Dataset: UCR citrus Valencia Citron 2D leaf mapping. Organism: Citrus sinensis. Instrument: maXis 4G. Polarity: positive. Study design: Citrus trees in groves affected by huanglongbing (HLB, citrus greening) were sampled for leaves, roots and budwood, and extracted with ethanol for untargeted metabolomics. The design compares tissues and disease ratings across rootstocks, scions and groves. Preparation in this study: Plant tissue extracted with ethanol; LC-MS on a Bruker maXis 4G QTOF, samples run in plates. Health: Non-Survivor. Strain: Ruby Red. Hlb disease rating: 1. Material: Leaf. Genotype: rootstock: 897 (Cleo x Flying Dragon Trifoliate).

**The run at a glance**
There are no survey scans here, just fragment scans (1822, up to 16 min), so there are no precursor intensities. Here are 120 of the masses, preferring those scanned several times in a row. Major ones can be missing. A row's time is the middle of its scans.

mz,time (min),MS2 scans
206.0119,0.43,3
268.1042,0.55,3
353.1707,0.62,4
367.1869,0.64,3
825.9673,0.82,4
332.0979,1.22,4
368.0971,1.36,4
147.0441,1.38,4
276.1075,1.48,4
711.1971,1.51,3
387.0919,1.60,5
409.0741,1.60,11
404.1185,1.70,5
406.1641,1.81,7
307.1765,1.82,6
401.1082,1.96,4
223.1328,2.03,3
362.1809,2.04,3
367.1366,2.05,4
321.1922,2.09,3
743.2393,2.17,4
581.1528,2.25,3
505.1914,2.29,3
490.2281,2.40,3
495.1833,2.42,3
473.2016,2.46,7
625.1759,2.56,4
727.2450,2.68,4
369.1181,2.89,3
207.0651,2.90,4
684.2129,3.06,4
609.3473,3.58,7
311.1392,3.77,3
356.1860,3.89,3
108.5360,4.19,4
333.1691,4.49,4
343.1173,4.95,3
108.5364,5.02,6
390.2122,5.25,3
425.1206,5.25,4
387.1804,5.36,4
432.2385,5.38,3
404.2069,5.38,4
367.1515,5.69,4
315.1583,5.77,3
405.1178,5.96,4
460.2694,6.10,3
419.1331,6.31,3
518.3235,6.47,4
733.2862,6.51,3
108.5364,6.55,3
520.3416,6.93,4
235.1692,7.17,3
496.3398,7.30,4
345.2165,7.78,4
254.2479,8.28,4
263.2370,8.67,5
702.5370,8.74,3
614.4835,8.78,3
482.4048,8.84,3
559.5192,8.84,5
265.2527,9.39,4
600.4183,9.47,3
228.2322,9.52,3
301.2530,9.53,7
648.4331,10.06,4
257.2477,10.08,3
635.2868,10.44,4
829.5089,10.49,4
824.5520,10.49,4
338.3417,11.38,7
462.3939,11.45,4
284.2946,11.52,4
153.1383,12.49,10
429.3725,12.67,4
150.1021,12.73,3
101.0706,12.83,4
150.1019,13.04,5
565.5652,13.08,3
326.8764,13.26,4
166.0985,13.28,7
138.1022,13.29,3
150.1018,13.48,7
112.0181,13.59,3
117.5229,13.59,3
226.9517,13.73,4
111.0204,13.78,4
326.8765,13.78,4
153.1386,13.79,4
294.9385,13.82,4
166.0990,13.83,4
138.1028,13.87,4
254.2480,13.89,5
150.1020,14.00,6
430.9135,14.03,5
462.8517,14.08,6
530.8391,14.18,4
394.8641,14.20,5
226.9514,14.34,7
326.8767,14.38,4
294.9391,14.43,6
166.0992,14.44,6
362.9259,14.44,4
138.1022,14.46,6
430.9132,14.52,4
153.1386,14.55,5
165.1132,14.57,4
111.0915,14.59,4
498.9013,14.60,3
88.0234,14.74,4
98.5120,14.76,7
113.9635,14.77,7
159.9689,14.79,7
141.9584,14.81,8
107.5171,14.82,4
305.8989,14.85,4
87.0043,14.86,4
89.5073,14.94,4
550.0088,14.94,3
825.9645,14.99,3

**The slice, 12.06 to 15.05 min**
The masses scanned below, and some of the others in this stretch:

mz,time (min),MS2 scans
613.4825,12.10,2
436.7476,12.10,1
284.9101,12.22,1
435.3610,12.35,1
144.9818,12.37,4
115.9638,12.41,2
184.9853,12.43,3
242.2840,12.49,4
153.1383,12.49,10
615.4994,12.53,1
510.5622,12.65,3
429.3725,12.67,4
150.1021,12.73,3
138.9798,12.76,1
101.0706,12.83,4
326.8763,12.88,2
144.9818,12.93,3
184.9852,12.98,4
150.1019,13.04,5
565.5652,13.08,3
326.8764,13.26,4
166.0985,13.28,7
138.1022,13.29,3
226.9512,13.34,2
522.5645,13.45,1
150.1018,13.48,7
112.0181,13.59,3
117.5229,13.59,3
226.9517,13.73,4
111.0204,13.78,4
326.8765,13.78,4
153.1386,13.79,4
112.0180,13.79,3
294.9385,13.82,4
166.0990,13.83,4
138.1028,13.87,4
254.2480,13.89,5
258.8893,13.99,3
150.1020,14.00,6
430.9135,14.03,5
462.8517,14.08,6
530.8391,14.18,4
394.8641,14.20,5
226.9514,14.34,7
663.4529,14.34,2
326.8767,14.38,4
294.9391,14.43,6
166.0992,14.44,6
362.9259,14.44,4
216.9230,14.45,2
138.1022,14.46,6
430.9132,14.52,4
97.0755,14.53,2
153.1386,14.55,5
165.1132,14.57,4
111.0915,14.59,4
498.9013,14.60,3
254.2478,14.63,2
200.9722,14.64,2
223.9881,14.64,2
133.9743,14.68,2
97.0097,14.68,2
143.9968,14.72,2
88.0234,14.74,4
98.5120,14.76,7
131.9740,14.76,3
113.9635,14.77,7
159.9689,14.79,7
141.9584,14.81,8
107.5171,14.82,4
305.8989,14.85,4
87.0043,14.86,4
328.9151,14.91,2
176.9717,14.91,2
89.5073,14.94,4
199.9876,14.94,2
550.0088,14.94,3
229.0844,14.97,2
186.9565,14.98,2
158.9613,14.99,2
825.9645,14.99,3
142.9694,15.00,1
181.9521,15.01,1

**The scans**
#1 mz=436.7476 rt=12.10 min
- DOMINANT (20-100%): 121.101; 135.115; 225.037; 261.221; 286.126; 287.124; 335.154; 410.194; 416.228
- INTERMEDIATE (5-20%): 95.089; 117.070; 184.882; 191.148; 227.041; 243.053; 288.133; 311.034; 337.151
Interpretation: Small ions: 121.101 C9H13+, 117.070 C9H9+.

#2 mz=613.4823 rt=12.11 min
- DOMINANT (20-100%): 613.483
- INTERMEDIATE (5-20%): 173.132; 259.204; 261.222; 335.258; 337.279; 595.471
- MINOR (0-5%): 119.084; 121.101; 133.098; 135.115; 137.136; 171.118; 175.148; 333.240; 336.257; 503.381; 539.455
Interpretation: Ion formula C39H65O5+; adduct and structure open. This scan alone may not settle the call.

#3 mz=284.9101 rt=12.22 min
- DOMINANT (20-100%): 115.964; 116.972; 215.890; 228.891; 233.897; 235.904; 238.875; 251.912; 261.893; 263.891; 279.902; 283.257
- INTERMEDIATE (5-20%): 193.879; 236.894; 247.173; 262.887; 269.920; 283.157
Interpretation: Reads as inorganic or metal-containing ion. Estimated probability 0.65.

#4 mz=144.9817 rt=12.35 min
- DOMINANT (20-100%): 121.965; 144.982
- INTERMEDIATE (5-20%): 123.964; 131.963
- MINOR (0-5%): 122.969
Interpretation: Reads as inorganic or metal-containing ion. Estimated probability 0.80.

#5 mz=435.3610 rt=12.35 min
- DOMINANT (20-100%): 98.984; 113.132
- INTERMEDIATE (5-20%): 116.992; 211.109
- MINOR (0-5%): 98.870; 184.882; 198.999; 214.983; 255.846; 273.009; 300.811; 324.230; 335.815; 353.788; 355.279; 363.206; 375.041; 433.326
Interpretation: [M+H]+ of C24H51O4P; best candidate, uncertain: Tris(2-ethylhexyl)phosphate, CCCCC(CC)COP(=O)(OCC(CC)CCCC)OCC(CC)CCCC. Estimated probability 0.53. Class: Organic phosphoric acids and derivatives. This scan alone may not settle the call.
Possible structures for C24H51O4P [M+H]+ (probability):
- Tris(2-ethylhexyl)phosphate, CCCCC(CC)COP(=O)(OCC(CC)CCCC)OCC(CC)CCCC: 0.53
- trioctyl phosphate, CCCCCCCCOP(=O)(OCCCCCCCC)OCCCCCCCC: 0.03
- none of these: 0.44
Peak assignments:
- 211.109 = C8H20O4P+
- 113.132 = C8H17+
- 98.984 = H4O4P+

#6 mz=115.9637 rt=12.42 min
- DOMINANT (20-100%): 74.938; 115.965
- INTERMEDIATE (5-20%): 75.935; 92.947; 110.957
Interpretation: Reads as inorganic or metal-containing ion. Estimated probability 0.80.

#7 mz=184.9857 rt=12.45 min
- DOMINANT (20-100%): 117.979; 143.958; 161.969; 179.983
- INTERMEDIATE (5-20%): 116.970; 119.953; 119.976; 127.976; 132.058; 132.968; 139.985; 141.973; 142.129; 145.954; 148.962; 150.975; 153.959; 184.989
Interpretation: Reads as inorganic or metal-containing ion. Estimated probability 0.80.

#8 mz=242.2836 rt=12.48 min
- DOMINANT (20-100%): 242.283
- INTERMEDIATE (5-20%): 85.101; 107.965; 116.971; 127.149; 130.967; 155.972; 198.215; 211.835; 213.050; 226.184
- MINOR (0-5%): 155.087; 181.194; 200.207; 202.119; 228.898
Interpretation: Best ion formula, uncertain: C16H36N+. This scan alone may not settle the call.

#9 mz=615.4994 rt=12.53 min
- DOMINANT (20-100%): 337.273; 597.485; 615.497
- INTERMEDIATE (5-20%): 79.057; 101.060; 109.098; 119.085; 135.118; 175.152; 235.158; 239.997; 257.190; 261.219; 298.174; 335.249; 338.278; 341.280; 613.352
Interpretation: Best ion formula, uncertain: C39H67O5+. This scan alone may not settle the call.

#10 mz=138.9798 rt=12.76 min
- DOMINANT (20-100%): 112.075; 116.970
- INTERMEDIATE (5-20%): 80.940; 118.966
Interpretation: Reads as inorganic or metal-containing ion. Estimated probability 0.65.

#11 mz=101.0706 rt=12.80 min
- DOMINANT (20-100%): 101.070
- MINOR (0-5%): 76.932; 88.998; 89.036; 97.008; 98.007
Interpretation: Best ion formula, uncertain: C4H9N2O+. This scan alone may not settle the call.

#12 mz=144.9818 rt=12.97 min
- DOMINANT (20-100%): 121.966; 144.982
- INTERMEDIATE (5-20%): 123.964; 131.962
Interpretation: Reads as inorganic or metal-containing ion. Estimated probability 0.80.

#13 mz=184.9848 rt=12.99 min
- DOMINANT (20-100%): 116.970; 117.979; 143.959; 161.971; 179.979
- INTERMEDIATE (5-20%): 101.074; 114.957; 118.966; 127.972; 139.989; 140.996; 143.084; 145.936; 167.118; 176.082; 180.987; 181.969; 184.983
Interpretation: Reads as inorganic or metal-containing ion. Estimated probability 0.80.

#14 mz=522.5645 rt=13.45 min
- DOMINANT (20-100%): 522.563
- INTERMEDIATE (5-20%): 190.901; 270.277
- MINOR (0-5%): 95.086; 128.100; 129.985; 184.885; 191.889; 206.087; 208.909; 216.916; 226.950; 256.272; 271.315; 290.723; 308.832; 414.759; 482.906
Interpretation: Reads as inorganic or metal-containing ion. Estimated probability 0.65.

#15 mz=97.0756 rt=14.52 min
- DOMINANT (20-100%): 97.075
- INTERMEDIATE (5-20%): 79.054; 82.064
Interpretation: Ion formula C5H9N2+; adduct and structure open. Possibly formed in the source.

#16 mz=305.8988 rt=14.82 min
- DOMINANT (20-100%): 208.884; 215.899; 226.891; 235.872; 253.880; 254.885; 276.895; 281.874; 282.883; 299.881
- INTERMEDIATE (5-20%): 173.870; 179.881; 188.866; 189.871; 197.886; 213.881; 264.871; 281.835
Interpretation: Reads as inorganic or metal-containing ion. Estimated probability 0.80.

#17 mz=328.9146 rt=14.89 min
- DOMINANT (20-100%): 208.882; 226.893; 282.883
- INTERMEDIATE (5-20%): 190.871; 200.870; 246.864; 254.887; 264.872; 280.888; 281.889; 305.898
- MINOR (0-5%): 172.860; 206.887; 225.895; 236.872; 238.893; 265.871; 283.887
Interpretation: Reads as inorganic or metal-containing ion. Estimated probability 0.80.

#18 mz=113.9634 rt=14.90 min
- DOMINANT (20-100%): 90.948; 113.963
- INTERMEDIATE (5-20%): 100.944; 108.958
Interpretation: Reads as inorganic or metal-containing ion. Estimated probability 0.80.

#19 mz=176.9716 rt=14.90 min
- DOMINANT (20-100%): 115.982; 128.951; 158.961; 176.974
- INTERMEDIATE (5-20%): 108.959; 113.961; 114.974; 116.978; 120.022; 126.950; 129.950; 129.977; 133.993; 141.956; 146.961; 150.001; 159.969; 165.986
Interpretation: Reads as inorganic or metal-containing ion. Estimated probability 0.65.

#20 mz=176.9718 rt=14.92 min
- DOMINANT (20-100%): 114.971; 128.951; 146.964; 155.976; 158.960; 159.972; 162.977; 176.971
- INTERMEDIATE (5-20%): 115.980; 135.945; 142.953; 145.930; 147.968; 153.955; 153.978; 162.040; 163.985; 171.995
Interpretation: Reads as inorganic or metal-containing ion. Estimated probability 0.65.

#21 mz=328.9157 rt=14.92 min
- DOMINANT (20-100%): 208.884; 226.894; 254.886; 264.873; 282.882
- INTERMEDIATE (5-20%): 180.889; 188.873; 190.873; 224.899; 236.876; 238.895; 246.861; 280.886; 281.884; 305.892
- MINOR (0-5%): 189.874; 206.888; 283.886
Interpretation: Reads as inorganic or metal-containing ion. Estimated probability 0.80.

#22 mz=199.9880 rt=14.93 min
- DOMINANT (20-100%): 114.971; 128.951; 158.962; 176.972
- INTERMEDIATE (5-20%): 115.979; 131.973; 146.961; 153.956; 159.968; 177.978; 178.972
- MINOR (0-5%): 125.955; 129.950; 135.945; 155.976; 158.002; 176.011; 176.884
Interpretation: Reads as inorganic or metal-containing ion. Estimated probability 0.80.

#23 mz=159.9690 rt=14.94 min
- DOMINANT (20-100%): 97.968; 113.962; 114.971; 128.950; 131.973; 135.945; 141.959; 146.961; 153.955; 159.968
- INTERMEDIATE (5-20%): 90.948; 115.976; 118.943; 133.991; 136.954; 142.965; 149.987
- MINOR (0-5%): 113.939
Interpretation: Reads as inorganic or metal-containing ion. Estimated probability 0.80.

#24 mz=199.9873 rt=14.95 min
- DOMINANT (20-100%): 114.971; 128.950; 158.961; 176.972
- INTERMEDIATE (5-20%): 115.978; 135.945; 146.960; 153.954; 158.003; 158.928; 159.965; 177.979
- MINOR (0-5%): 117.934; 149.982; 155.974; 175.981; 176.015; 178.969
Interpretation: Reads as inorganic or metal-containing ion. Estimated probability 0.80.

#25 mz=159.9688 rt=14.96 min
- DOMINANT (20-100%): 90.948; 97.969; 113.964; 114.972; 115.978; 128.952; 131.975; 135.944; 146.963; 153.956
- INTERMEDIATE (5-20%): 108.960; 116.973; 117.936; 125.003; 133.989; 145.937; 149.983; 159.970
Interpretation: Reads as inorganic or metal-containing ion. Estimated probability 0.80.

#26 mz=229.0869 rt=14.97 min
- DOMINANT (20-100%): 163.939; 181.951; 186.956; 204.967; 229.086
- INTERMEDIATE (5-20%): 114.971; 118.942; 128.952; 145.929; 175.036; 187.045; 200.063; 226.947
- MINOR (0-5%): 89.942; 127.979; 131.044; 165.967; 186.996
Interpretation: Likely formula C14H12O3 ([M+H]+, ion C14H13O3+). Much of the strong signal is not assigned to this ion.

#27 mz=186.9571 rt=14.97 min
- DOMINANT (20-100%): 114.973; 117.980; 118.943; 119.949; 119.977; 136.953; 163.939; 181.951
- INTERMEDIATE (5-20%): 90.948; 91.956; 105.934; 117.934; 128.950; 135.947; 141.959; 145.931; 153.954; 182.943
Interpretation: Reads as inorganic or metal-containing ion. Estimated probability 0.80.

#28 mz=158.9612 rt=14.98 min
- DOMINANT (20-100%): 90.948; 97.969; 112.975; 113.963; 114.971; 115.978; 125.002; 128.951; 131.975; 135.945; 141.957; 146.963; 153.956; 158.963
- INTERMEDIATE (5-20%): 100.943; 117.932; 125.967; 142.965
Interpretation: Reads as inorganic or metal-containing ion. Estimated probability 0.80.

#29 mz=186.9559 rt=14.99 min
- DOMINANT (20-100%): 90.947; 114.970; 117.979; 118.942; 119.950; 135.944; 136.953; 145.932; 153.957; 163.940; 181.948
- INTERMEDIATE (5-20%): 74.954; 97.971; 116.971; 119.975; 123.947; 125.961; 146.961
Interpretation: Reads as inorganic or metal-containing ion. Estimated probability 0.80.

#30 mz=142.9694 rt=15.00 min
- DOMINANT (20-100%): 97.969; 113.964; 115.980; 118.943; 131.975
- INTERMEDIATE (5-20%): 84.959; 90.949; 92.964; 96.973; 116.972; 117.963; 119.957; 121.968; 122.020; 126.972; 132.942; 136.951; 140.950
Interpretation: Reads as inorganic or metal-containing ion. Estimated probability 0.80.

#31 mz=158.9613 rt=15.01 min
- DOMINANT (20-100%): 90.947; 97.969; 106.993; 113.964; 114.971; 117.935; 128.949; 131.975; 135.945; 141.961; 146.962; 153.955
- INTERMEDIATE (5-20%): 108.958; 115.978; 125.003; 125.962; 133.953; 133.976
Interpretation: Reads as salt cluster ion. Estimated probability 0.80.

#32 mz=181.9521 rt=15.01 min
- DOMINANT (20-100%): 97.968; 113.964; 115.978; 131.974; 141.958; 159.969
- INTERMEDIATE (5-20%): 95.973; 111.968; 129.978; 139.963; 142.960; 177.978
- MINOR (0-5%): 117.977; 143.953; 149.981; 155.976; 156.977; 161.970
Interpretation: Reads as inorganic or metal-containing ion. Estimated probability 0.80.

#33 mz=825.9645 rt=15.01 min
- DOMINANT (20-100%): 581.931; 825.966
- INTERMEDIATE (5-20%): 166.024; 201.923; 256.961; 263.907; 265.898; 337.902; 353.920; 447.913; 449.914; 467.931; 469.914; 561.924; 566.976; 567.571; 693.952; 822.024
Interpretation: Small ions: 166.024 C6H4N3O3+.

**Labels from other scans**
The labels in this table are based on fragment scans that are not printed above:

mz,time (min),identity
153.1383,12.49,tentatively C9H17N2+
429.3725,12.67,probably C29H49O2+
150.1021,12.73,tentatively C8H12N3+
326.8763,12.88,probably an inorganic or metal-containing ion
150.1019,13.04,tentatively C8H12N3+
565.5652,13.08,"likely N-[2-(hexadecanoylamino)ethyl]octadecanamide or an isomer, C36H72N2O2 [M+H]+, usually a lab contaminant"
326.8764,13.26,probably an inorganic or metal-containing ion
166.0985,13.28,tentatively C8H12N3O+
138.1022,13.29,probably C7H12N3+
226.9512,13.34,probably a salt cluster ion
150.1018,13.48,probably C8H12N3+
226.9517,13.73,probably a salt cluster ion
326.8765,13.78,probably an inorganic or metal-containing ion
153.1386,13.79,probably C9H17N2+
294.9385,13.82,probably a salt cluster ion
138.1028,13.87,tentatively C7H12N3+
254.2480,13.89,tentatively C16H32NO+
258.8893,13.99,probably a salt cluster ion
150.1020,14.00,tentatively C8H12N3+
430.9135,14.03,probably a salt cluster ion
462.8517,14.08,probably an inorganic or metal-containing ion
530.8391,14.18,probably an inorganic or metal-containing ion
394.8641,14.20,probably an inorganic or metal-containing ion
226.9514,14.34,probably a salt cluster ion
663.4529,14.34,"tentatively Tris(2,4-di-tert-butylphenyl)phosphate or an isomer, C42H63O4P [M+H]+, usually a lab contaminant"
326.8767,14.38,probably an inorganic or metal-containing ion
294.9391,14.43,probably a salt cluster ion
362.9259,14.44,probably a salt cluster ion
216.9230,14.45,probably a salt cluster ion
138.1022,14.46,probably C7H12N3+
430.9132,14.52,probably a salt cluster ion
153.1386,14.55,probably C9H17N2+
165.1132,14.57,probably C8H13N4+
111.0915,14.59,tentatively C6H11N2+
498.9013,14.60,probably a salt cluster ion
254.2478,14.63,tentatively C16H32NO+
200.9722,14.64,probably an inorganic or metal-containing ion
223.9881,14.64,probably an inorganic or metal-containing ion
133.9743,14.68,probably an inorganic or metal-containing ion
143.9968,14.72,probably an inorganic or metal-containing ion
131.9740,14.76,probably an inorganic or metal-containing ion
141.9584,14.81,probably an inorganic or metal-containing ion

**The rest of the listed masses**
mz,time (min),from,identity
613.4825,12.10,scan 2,probably C39H65O5+
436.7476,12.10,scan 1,not assigned
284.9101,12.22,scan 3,probably an inorganic or metal-containing ion
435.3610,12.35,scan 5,"tentatively Tris(2-ethylhexyl)phosphate, C24H51O4P [M+H]+, usually a lab contaminant"
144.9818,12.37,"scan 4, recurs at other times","probably an inorganic or metal-containing ion (perhaps background, or a peak's tail)"
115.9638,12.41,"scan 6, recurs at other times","probably an inorganic or metal-containing ion (perhaps background, or a peak's tail)"
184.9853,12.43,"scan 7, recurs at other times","probably an inorganic or metal-containing ion (perhaps background, or a peak's tail)"
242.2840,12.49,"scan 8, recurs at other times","tentatively C16H36N+ (perhaps background, or a peak's tail)"
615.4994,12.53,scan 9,tentatively C39H67O5+
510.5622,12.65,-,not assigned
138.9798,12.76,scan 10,probably an inorganic or metal-containing ion
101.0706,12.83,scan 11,tentatively C4H9N2O+
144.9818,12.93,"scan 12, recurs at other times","probably an inorganic or metal-containing ion (perhaps background, or a peak's tail)"
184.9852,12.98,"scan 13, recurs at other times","probably an inorganic or metal-containing ion (perhaps background, or a peak's tail)"
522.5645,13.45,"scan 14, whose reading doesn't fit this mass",not assigned
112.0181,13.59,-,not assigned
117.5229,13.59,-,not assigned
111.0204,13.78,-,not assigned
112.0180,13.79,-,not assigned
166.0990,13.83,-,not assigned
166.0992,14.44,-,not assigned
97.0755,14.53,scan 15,probably C5H9N2+
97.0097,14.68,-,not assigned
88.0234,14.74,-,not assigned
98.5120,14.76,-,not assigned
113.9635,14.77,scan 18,probably an inorganic or metal-containing ion
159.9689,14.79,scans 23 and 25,probably an inorganic or metal-containing ion
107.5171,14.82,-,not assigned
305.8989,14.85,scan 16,probably an inorganic or metal-containing ion
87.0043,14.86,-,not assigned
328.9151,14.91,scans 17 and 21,probably an inorganic or metal-containing ion
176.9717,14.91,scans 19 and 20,probably an inorganic or metal-containing ion
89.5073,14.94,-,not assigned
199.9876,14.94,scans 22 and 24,probably an inorganic or metal-containing ion
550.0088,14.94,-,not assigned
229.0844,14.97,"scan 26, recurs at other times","probably C14H12O3 [M+H]+ (the spectrum may be mixed) (perhaps background, or a peak's tail)"
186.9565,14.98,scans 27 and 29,probably an inorganic or metal-containing ion
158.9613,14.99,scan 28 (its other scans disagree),probably an inorganic or metal-containing ion
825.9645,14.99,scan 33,not assigned
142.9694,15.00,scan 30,probably an inorganic or metal-containing ion
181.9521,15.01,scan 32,probably an inorganic or metal-containing ion